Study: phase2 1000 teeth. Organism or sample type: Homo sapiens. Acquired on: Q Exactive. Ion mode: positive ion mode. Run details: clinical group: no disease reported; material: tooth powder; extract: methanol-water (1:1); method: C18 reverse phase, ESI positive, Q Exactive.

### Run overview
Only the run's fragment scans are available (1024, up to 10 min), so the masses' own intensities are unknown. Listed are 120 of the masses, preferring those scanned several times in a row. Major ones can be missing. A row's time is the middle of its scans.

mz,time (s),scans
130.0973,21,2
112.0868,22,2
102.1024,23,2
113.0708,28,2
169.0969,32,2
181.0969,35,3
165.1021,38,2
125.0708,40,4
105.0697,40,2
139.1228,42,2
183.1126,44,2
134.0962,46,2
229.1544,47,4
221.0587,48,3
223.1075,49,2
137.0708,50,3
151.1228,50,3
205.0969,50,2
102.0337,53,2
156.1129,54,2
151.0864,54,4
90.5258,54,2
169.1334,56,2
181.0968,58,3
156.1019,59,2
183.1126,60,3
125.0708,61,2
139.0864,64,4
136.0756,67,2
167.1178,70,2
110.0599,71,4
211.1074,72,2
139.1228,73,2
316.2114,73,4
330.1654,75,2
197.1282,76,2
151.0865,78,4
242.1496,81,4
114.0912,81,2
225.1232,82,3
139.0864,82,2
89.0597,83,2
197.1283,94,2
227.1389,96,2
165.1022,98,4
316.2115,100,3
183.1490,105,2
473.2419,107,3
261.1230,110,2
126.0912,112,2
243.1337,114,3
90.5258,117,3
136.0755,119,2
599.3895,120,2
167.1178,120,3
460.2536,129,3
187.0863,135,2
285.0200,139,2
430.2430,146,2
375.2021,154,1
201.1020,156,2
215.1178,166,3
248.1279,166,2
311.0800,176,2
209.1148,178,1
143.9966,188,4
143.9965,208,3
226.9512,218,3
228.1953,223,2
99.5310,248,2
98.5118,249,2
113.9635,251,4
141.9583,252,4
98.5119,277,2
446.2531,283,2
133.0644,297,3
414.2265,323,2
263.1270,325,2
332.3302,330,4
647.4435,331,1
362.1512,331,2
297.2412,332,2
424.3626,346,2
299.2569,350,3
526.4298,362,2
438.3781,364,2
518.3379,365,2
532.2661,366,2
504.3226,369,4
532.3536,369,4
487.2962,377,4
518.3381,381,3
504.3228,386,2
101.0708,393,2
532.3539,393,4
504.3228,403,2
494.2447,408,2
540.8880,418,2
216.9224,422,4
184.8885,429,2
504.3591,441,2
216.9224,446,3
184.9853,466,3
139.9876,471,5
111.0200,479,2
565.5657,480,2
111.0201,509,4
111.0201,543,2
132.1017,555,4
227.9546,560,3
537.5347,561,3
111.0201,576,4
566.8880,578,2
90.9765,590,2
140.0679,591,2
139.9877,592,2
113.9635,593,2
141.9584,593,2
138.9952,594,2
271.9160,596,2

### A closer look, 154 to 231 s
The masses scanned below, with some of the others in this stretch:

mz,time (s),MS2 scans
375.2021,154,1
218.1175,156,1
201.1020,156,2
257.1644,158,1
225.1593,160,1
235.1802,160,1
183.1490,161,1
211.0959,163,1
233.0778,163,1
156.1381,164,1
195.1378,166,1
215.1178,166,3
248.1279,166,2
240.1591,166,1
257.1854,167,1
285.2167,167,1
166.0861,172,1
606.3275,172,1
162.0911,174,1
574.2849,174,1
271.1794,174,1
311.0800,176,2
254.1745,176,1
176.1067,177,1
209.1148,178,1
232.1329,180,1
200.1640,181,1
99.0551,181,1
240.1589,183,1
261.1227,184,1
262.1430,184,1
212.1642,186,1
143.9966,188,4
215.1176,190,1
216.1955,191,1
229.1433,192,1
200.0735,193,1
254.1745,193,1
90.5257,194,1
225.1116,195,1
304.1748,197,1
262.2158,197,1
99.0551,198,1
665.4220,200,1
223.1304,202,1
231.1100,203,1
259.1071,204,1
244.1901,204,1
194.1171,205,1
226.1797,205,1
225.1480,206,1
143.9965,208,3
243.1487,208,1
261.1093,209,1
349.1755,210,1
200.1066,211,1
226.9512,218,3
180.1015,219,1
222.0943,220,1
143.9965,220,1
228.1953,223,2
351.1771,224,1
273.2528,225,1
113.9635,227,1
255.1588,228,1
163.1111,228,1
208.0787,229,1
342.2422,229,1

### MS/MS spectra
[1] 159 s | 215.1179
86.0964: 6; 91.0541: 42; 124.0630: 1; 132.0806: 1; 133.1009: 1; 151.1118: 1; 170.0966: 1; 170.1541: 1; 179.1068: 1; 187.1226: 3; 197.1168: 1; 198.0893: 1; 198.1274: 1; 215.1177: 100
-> Likely formula C13H14N2O ([M+H]+, ion C13H15N2O+). Estimated probability 0.74.
Peaks:
- 91.0541 C7H7+
- 187.1226 C12H15N2+ (CO lost)
- 215.1177 C13H15N2O+ (precursor)

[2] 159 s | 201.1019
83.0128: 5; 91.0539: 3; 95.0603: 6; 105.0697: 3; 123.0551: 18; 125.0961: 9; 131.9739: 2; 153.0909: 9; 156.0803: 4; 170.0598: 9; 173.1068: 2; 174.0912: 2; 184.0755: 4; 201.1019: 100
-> Ion formula C12H13N2O+; adduct and structure open. Estimated probability 0.99.
Peaks:
- 91.0539 C7H7+
- 95.0603 C5H7N2+
- 105.0697 C8H9+ (C4H4N2O lost)
- 123.0551 C6H7N2O+ (C6H6 lost)
- 156.0803 C11H10N+ (CH3NO lost)
- 170.0598 C11H8NO+ (CH5N lost)
- 173.1068 C11H13N2+ (CO lost)
- 174.0912 C11H12NO+ (HCN lost)
- 184.0755 C12H10NO+ (NH3 lost)
- 201.1019 C12H13N2O+ (precursor)

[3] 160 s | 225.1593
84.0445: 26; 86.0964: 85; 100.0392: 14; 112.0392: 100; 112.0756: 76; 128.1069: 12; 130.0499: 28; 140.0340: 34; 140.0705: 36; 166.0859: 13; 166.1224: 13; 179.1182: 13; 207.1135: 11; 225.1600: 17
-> Ion formula C12H21N2O2+; adduct and structure open. Estimated probability 0.99.
Peaks:
- 84.0445 C4H6NO+
- 86.0964 C5H12N+
- 100.0392 C4H6NO2+
- 112.0392 C5H6NO2+
- 112.0756 C6H10NO+
- 128.1069 C7H14NO+ (C5H7NO lost)
- 140.0705 C7H10NO2+ (C5H11N lost)
- 166.0859 C9H12NO2+ (C3H9N lost)
- 166.1224 C10H16NO+ (C2H5NO lost)
- 179.1182 C10H15N2O+ (C2H6O lost)
- 225.1600 C12H21N2O2+ (precursor)

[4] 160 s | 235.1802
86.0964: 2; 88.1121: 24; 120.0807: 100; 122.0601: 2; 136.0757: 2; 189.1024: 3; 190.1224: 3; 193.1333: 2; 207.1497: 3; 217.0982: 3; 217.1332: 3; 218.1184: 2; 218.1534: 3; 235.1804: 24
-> Likely formula C14H22N2O ([M+H]+, ion C14H23N2O+). Estimated probability 0.99. Class: Carboxylic acids and derivatives.
Peaks:
- 88.1121 C5H14N+
- 120.0807 C8H10N+
- 235.1804 C14H23N2O+ (precursor)

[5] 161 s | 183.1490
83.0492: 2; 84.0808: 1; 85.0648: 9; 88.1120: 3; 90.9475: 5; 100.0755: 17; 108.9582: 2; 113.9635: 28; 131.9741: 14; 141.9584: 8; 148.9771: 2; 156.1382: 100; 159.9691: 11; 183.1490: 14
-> Likely formula C10H18N2O ([M+H]+, ion C10H19N2O+). Estimated probability 0.93.
Peaks:
- 85.0648 C5H9O+ (C5H10N2 lost)
- 100.0755 C5H10NO+ (C5H9N lost)
- 156.1382 C9H18NO+ (HCN lost)
- 183.1490 C10H19N2O+ (precursor)

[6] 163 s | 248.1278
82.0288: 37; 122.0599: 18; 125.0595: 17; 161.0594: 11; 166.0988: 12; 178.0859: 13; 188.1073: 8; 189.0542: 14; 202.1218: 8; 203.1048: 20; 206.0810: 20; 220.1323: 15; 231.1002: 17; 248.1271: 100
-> Ion formula C14H18NO3+; adduct and structure open. Estimated probability 0.99.
Peaks:
- 82.0288 C4H4NO+
- 122.0599 C7H8NO+
- 125.0595 C7H9O2+
- 161.0594 C10H9O2+ (C4H9NO lost)
- 166.0988 C10H14O2+•
- 178.0859 C10H12NO2+ (C4H6O lost)
- 188.1073 C12H14NO+ (C2H4O2 lost)
- 189.0542 C11H9O3+ (C3H9N lost)
- 202.1218 C13H16NO+ (CH2O2 lost)
- 206.0810 C11H12NO3+ (C3H6 lost)
- 220.1323 C13H18NO2+ (CO lost)
- 231.1002 C14H15O3+ (NH3 lost)
- 248.1271 C14H18NO3+ (precursor)

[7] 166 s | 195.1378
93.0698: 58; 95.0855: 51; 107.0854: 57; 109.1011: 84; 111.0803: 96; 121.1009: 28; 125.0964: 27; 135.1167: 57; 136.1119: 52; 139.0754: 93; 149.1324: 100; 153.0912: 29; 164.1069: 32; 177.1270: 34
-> Ion formula C12H19O2+; adduct and structure open. Estimated probability 1.00.
Peaks:
- 93.0698 C7H9+
- 95.0855 C7H11+
- 107.0854 C8H11+ (C4H8O2 lost)
- 109.1011 C8H13+ (C4H6O2 lost)
- 111.0803 C7H11O+ (C5H8O lost)
- 121.1009 C9H13+ (C3H6O2 lost)
- 125.0964 C8H13O+ (C4H6O lost)
- 135.1167 C10H15+ (C2H4O2 lost)
- 139.0754 C8H11O2+ (C4H8 lost)
- 149.1324 C11H17+ (CH2O2 lost)
- 153.0912 C9H13O2+ (C3H6 lost)
- 177.1270 C12H17O+ (H2O lost)

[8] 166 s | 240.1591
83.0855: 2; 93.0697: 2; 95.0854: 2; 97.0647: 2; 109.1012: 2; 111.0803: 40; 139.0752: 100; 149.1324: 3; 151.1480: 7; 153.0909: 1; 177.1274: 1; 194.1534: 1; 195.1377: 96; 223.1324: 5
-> Ion formula C13H22NO3+; adduct and structure open. Estimated probability 0.99.
Peaks:
- 111.0803 C7H11O+
- 139.0752 C8H11O2+
- 151.1480 C11H19+ (C2H3NO3 lost)
- 195.1377 C12H19O2+ (CH3NO lost)
- 223.1324 C13H19O3+ (NH3 lost)

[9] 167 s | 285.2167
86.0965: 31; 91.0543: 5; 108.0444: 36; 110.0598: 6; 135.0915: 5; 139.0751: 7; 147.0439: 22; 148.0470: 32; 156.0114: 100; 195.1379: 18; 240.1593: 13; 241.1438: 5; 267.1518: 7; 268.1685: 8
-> Precursor loses C2H7N to 240.1593. Small ions: 86.0965 C5H12N+. Often a marker: 86.0965 (leucine or isoleucine immonium); isomers are possible. No confident formula. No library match.

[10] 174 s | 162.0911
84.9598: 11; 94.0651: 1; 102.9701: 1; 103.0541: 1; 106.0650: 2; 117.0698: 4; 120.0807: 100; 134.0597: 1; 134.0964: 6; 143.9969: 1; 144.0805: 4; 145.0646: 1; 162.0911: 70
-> Ion formula C10H12NO+; adduct and structure open. Estimated probability 1.00.
Peaks:
- 120.0807 C8H10N+ (C2H2O lost)
- 134.0964 C9H12N+ (CO lost)
- 162.0911 C10H12NO+ (precursor)

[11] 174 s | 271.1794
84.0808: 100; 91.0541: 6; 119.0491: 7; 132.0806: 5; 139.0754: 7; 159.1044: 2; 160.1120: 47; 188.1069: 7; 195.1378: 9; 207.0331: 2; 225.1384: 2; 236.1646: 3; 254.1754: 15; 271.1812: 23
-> Candidate ion formulas, none certain: C17H23N2O+, score 0.87. The first would be C17H22N2O as [M+H]+. Under C17H23N2O+: fragment formulas: 188.1069 C12H14NO+, 160.1120 C11H14N+, 132.0806 C9H10N+, 119.0491 C8H7O+, 91.0541 C7H7+, 84.0808 C5H10N+. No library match.

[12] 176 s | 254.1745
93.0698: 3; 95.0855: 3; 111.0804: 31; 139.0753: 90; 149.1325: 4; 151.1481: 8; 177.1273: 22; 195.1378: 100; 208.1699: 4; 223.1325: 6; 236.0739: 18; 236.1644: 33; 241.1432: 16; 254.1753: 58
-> Ion formula C14H24NO3+; adduct and structure open. Estimated probability 0.99.
Peaks:
- 111.0804 C7H11O+
- 139.0753 C8H11O2+
- 151.1481 C11H19+
- 177.1273 C12H17O+ (C2H7NO2 lost)
- 195.1378 C12H19O2+ (C2H5NO lost)
- 208.1699 C13H22NO+ (CH2O2 lost)
- 223.1325 C13H19O3+ (CH5N lost)
- 236.1644 C14H22NO2+ (H2O lost)
- 254.1753 C14H24NO3+ (precursor)

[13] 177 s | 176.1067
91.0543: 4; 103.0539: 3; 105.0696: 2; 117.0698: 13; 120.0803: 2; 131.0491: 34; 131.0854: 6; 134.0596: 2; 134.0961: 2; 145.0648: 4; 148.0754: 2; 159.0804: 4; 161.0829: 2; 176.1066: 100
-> Ion formula C11H14NO+; adduct and structure open. Estimated probability 1.00.
Peaks:
- 91.0543 C7H7+ (C4H7NO lost)
- 103.0539 C8H7+ (C3H7NO lost)
- 105.0696 C8H9+ (C3H5NO lost)
- 117.0698 C9H9+ (C2H5NO lost)
- 120.0803 C8H10N+ (C3H4O lost)
- 131.0491 C9H7O+ (C2H7N lost)
- 131.0854 C10H11+ (CH3NO lost)
- 134.0596 C8H8NO+ (C3H6 lost)
- 134.0961 C9H12N+ (C2H2O lost)
- 145.0648 C10H9O+ (CH5N lost)
- 148.0754 C9H10NO+ (C2H4 lost)
- 159.0804 C11H11O+ (NH3 lost)
- 176.1066 C11H14NO+ (precursor)

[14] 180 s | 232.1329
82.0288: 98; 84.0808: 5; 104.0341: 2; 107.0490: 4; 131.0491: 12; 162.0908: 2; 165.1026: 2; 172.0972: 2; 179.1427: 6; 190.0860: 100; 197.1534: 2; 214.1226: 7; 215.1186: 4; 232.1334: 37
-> Ion formula C14H18NO2+; adduct and structure open. Estimated probability 0.99.
Peaks:
- 82.0288 C4H4NO+
- 84.0808 C5H10N+
- 107.0490 C7H7O+
- 131.0491 C9H7O+
- 190.0860 C11H12NO2+ (C3H6 lost)
- 214.1226 C14H16NO+ (H2O lost)
- 232.1334 C14H18NO2+ (precursor)

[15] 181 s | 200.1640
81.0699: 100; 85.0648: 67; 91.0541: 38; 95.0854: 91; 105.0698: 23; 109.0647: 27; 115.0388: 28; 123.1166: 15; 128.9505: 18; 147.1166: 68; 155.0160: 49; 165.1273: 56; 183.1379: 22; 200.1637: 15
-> Ion formula C11H22NO2+; adduct and structure open. Estimated probability 0.96.
Peaks:
- 81.0699 C6H9+
- 85.0648 C5H9O+
- 91.0541 C7H7+
- 95.0854 C7H11+
- 105.0698 C8H9+
- 109.0647 C7H9O+
- 123.1166 C9H15+ (C2H7NO2 lost)
- 147.1166 C11H15+ (2 H2O + NH3 lost)
- 165.1273 C11H17O+ (H2O + NH3 lost)
- 183.1379 C11H19O2+ (NH3 lost)
- 200.1637 C11H22NO2+ (precursor)

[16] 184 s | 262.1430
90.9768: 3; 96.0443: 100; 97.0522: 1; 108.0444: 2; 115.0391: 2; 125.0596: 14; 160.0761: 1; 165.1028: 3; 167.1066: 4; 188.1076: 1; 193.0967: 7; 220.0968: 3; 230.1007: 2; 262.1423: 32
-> Likely formula C15H19NO3 ([M+H]+, ion C15H20NO3+). Estimated probability 0.74.
Peaks:
- 96.0443 C5H6NO+
- 125.0596 C7H9O2+
- 262.1423 C15H20NO3+ (precursor)

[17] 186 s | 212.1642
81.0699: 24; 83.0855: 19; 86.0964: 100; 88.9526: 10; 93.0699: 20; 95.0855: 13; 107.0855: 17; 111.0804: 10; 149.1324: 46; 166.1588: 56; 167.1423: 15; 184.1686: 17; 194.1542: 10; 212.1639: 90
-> Ion formula C12H22NO2+; adduct and structure open. Estimated probability 1.00.
Peaks:
- 81.0699 C6H9+
- 83.0855 C6H11+
- 86.0964 C5H12N+
- 93.0699 C7H9+
- 95.0855 C7H11+
- 107.0855 C8H11+
- 111.0804 C7H11O+
- 149.1324 C11H17+ (CH5NO2 lost)
- 166.1588 C11H20N+ (CH2O2 lost)
- 167.1423 C11H19O+ (CH3NO lost)
- 184.1686 C11H22NO+ (CO lost)
- 194.1542 C12H20NO+ (H2O lost)
- 212.1639 C12H22NO2+ (precursor)

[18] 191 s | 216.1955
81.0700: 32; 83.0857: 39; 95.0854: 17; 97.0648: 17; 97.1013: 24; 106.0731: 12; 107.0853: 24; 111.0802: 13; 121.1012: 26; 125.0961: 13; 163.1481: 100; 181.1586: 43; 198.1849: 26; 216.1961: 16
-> Ion formula C12H26NO2+; adduct and structure open. Estimated probability 1.00.
Peaks:
- 81.0700 C6H9+
- 83.0857 C6H11+
- 95.0854 C7H11+
- 97.0648 C6H9O+
- 97.1013 C7H13+
- 107.0853 C8H11+
- 111.0802 C7H11O+
- 121.1012 C9H13+
- 163.1481 C12H19+ (2 H2O + NH3 lost)
- 181.1586 C12H21O+ (H2O + NH3 lost)
- 198.1849 C12H24NO+ (H2O lost)
- 216.1961 C12H26NO2+ (precursor)

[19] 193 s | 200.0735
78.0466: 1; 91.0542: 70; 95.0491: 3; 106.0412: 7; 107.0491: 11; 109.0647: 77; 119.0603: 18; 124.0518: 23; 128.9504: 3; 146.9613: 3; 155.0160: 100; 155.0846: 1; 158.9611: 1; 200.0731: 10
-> Ion formula C9H14NO2S+; adduct and structure open. Estimated probability 1.00. Class: Benzene and substituted derivatives.
Peaks:
- 91.0542 C7H7+
- 107.0491 C7H7O+ (C2H7NOS lost)
- 109.0647 C7H9O+ (C2H5NOS lost)
- 124.0518 C7H8O2+•
- 155.0160 C7H7O2S+ (C2H7N lost)
- 200.0731 C9H14NO2S+ (precursor)

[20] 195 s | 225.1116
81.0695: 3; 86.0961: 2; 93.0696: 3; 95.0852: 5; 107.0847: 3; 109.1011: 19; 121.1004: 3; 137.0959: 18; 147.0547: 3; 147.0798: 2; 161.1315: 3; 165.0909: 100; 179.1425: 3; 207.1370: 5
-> Likely formula C12H16O4 ([M+H]+, ion C12H17O4+). Estimated probability 0.96.
Chance of each structure for C12H16O4 [M+H]+:
- COC(=O)C12CCC(C)(C(=O)C1=O)C2(C)C, p=25%
- CC(=O)OC1CC2C(=O)C(=O)C1(C)C2(C)C, p=25%
- methyl 5-methyl-2,6-dioxobicyclo[3.3.1]nonane-1-carboxylate, COC(=O)C12CCC(=O)C(C)(CCC1=O)C2, p=12%
- C=C(C)C1(C(=O)OC)CCC(=O)C(C)C1=O, p=9%
- other, p=29%
Peaks:
- 95.0852 C7H11+
- 109.1011 C8H13+
- 137.0959 C9H13O+ (C3H4O3 lost)
- 165.0909 C10H13O2+ (C2H4O2 lost)

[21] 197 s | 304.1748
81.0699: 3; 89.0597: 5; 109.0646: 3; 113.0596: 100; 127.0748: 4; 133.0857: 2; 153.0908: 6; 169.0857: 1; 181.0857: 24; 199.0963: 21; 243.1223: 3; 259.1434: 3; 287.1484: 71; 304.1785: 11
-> Tentative composition C14H26NO6+. Estimated probability 0.62.
Peaks:
- 89.0597 C4H9O2+
- 113.0596 C6H9O2+
- 153.0908 C9H13O2+
- 199.0963 C10H15O4+
- 287.1484 C14H23O6+ (NH3 lost)
- 304.1785 C14H26NO6+ (precursor)

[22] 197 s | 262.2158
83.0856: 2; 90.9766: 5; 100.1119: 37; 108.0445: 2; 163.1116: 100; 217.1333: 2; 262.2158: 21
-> Ion formula C17H28NO+; adduct and structure open. Estimated probability 1.00.
Peaks:
- 100.1119 C6H14N+
- 163.1116 C11H15O+ (C6H13N lost)
- 262.2158 C17H28NO+ (precursor)

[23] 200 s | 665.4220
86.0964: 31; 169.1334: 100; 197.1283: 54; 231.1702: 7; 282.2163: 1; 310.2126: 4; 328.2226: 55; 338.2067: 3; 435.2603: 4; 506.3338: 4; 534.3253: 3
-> Likely formula C33H56N6O8 ([M+H]+, ion C33H57N6O8+). Estimated probability 0.98. Class: Polypeptides.
Peaks:
- 86.0964 C5H12N+
- 169.1334 C9H17N2O+
- 197.1283 C10H17N2O2+
- 231.1702 C11H23N2O3+
- 328.2226 C16H30N3O4+

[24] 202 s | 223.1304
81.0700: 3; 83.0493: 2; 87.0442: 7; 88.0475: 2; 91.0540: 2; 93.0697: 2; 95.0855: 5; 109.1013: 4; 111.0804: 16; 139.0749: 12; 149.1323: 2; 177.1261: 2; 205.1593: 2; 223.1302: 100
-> Precursor loses CH2O2 to 177.1261. Small ions: 111.0804 C7H11O+, 109.1013 C8H13+, 95.0855 C7H11+, 87.0442 C4H7O2+, 83.0493 C5H7O+, 81.0700 C6H9+. No confident formula. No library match.

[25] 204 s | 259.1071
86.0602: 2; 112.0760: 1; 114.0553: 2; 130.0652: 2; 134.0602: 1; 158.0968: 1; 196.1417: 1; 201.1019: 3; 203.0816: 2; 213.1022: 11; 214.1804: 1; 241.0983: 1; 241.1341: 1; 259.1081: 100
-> Ion formula C14H15N2O3+; adduct and structure open. Estimated probability 0.99.
Peaks:
- 86.0602 C4H8NO+
- 112.0760 C6H10NO+
- 114.0553 C5H8NO2+
- 130.0652 C9H8N+
- 134.0602 C8H8NO+
- 158.0968 C11H12N+
- 201.1019 C12H13N2O+ (C2H2O2 lost)
- 203.0816 C11H11N2O2+ (C3H4O lost)
- 213.1022 C13H13N2O+ (CH2O2 lost)
- 241.0983 C14H13N2O2+ (H2O lost)
- 259.1081 C14H15N2O3+ (precursor)

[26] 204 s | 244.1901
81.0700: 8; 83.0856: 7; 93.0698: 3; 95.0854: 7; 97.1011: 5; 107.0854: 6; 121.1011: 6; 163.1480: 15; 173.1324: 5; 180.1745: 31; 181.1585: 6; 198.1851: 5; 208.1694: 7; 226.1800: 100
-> Likely formula C13H25NO3 ([M+H]+, ion C13H26NO3+). Estimated probability 0.99. Class: Fatty Acyls.
Chance of each structure for C13H25NO3 [M+H]+:
- 13-amino-13-oxotridecanoic acid, NC(=O)CCCCCCCCCCCC(=O)O (in silico), p=21%
- other, p=79%
Peaks:
- 81.0700 C6H9+
- 83.0856 C6H11+
- 95.0854 C7H11+
- 97.1011 C7H13+
- 107.0854 C8H11+
- 121.1011 C9H13+
- 163.1480 C12H19+
- 173.1324 C13H17+
- 180.1745 C12H22N+ (CH2O2 + H2O lost)
- 181.1585 C12H21O+ (CH5NO2 lost)
- 198.1851 C12H24NO+ (CH2O2 lost)
- 208.1694 C13H22NO+ (2 H2O lost)
- 226.1800 C13H24NO2+ (H2O lost)

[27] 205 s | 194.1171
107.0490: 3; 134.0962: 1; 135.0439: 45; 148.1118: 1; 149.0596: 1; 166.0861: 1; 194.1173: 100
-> Ion formula C11H16NO2+; adduct and structure open. Estimated probability 0.99.
Peaks:
- 107.0490 C7H7O+ (C4H9NO lost)
- 135.0439 C8H7O2+ (C3H9N lost)
- 194.1173 C11H16NO2+ (precursor)

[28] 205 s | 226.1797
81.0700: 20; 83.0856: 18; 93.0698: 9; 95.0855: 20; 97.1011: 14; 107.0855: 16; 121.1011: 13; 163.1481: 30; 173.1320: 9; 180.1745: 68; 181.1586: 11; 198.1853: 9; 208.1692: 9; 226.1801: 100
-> Elutes with scan 26, and together they fit one molecule, C13H25NO3, as [M+H]+ there and [M+H-H2O]+ here. So this ion is probably C13H24NO2+.
Peaks:
- 81.0700 C6H9+
- 83.0856 C6H11+
- 93.0698 C7H9+
- 95.0855 C7H11+
- 97.1011 C7H13+
- 107.0855 C8H11+
- 121.1011 C9H13+
- 163.1481 C12H19+ (CH5NO2 lost)
- 173.1320 C13H17+ (2 H2O + NH3 lost)
- 180.1745 C12H22N+ (CH2O2 lost)
- 181.1586 C12H21O+ (CH3NO lost)
- 208.1692 C13H22NO+ (H2O lost)
- 226.1801 C13H24NO2+ (precursor)

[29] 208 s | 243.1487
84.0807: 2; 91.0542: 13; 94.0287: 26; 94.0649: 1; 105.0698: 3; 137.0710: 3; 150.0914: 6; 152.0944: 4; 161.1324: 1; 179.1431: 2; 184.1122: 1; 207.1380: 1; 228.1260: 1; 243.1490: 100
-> Ion formula C15H19N2O+; adduct and structure open. Estimated probability 0.99.
Peaks:
- 84.0807 C5H10N+
- 91.0542 C7H7+
- 94.0287 C5H4NO+
- 105.0698 C8H9+
- 137.0710 C7H9N2O+
- 150.0914 C9H12NO+ (C6H7N lost)
- 152.0944 C8H12N2O+•
- 161.1324 C12H17+ (C3H2N2O lost)
- 184.1122 C13H14N+ (C2H5NO lost)
- 243.1490 C15H19N2O+ (precursor)

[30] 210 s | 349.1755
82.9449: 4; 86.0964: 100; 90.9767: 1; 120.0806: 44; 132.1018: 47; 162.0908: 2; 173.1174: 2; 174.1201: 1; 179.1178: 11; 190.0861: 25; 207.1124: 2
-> Likely formula C18H24N2O5 ([M+H]+, ion C18H25N2O5+). Estimated probability 0.97. Class: Carboxylic acids and derivatives.
Peaks:
- 86.0964 C5H12N+
- 120.0806 C8H10N+
- 132.1018 C6H14NO2+
- 179.1178 C10H15N2O+
- 190.0861 C11H12NO2+

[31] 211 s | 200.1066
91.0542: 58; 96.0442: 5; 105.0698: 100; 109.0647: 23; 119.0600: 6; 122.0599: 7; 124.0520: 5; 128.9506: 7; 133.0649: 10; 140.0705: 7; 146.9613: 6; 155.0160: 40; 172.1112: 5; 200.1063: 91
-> Ion formula C13H14NO+; adduct and structure open. Estimated probability 1.00.
Peaks:
- 91.0542 C7H7+
- 96.0442 C5H6NO+
- 105.0698 C8H9+ (C5H5NO lost)
- 109.0647 C7H9O+ (C6H5N lost)
- 122.0599 C7H8NO+ (C6H6 lost)
- 133.0649 C9H9O+ (C4H5N lost)
- 172.1112 C12H14N+ (CO lost)
- 200.1063 C13H14NO+ (precursor)

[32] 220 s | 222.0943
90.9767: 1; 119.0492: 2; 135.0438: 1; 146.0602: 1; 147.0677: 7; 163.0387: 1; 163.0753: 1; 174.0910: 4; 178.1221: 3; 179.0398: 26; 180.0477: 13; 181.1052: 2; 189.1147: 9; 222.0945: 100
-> Likely formula C12H15NOS ([M+H]+, ion C12H16NOS+). Estimated probability 0.98.
Peaks:
- 119.0492 C8H7O+
- 146.0602 C9H8NO+ (C3H8S lost)
- 147.0677 C9H9NO+•
- 174.0910 C11H12NO+ (CH4S lost)
- 178.1221 C11H16NO+ (CS lost)
- 179.0398 C9H9NOS+•
- 180.0477 C9H10NOS+ (C3H6 lost)
- 189.1147 C12H15NO+•
- 222.0945 C12H16NOS+ (precursor)

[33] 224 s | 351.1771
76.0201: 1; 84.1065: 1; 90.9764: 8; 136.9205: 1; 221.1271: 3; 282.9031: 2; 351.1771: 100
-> Ion formula C17H28NaO6+; adduct and structure open. Another ion of the same compound would help confirm this.

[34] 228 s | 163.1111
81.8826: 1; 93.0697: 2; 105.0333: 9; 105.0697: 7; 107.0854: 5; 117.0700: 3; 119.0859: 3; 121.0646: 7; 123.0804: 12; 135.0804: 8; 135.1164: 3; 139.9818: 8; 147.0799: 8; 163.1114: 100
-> Ion formula C11H15O+; adduct and structure open. Estimated probability 1.00.
Peaks:
- 93.0697 C7H9+ (C4H6O lost)
- 105.0333 C7H5O+ (C4H10 lost)
- 105.0697 C8H9+ (C3H6O lost)
- 107.0854 C8H11+ (C3H4O lost)
- 117.0700 C9H9+ (C2H6O lost)
- 119.0859 C9H11+ (C2H4O lost)
- 121.0646 C8H9O+ (C3H6 lost)
- 123.0804 C8H11O+ (C3H4 lost)
- 135.0804 C9H11O+ (C2H4 lost)
- 135.1164 C10H15+ (CO lost)
- 147.0799 C10H11O+ (CH4 lost)
- 163.1114 C11H15O+ (precursor)

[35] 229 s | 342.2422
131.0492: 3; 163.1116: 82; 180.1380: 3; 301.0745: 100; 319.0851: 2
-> Tentative composition C22H32NO2+. Much of the strong signal is not assigned to this ion.

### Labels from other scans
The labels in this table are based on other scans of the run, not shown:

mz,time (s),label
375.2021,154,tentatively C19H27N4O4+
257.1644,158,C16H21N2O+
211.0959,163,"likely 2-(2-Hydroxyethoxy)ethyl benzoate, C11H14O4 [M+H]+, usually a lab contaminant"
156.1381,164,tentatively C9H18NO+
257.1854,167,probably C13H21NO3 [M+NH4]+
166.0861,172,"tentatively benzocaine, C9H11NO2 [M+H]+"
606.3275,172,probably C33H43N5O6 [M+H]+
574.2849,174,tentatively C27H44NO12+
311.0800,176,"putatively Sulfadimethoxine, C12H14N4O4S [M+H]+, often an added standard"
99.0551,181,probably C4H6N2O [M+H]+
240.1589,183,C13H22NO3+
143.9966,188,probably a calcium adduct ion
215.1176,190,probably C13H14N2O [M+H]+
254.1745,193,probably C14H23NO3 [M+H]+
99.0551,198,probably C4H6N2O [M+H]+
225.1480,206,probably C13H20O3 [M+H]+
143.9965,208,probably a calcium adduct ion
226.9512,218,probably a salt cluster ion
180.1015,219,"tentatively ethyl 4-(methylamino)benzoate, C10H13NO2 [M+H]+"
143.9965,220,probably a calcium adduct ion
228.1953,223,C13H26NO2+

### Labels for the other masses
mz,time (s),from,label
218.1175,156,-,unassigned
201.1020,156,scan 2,C12H13N2O+
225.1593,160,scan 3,C12H21N2O2+
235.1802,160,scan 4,probably C14H22N2O [M+H]+
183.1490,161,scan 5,probably C10H18N2O [M+H]+
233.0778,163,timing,"probably [M+Na]+ of the molecule that gives 211.0959 (likely 2-(2-Hydroxyethoxy)ethyl benzoate), usually a lab contaminant"
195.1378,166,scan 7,C12H19O2+
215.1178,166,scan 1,probably C13H14N2O [M+H]+
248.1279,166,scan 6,C14H18NO3+
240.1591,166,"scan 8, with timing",probably [M+H]+ of the molecule that gives 257.1854 (C13H21NO3)
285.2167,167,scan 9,unassigned
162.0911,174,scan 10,C10H12NO+
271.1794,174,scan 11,unassigned
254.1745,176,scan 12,C14H24NO3+
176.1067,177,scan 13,C11H14NO+
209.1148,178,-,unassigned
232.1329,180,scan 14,C14H18NO2+
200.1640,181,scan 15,C11H22NO2+
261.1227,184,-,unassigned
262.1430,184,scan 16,probably C15H19NO3 [M+H]+
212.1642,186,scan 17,C12H22NO2+
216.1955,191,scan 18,C12H26NO2+
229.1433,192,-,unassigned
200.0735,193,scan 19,C9H14NO2S+
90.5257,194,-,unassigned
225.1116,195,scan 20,probably C12H16O4 [M+H]+
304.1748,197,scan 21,tentatively C14H26NO6+
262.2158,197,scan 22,C17H28NO+
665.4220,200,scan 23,probably C33H56N6O8 [M+H]+
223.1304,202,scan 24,unassigned
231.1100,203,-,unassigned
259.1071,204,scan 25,C14H15N2O3+
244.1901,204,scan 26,probably C13H25NO3 [M+H]+
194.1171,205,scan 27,C11H16NO2+
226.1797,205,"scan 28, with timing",probably [M+H-H2O]+ of the molecule that gives 244.1901 (C13H25NO3)
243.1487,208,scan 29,C15H19N2O+
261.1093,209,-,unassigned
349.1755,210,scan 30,probably C18H24N2O5 [M+H]+
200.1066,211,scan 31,C13H14NO+
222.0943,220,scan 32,probably C12H15NOS [M+H]+
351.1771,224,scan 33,probably C17H28NaO6+
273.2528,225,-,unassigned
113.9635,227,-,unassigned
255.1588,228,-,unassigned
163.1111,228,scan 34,C11H15O+
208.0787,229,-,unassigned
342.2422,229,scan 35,tentatively C22H32NO2+ (the spectrum may be mixed)

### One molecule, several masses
- At 163 s, 2 masses probably come from one molecule, likely 2-(2-Hydroxyethoxy)ethyl benzoate (C11H14O4), usually a lab contaminant: 211.0959 [M+H]+ and 233.0778 [M+Na]+.
- At 167 s, 2 masses probably come from one molecule, C13H21NO3: 257.1854 [M+NH4]+ and 240.1591 [M+H]+.
- At 204 s, 2 masses probably come from one molecule, C13H25NO3: 244.1901 [M+H]+ and 226.1797 [M+H-H2O]+.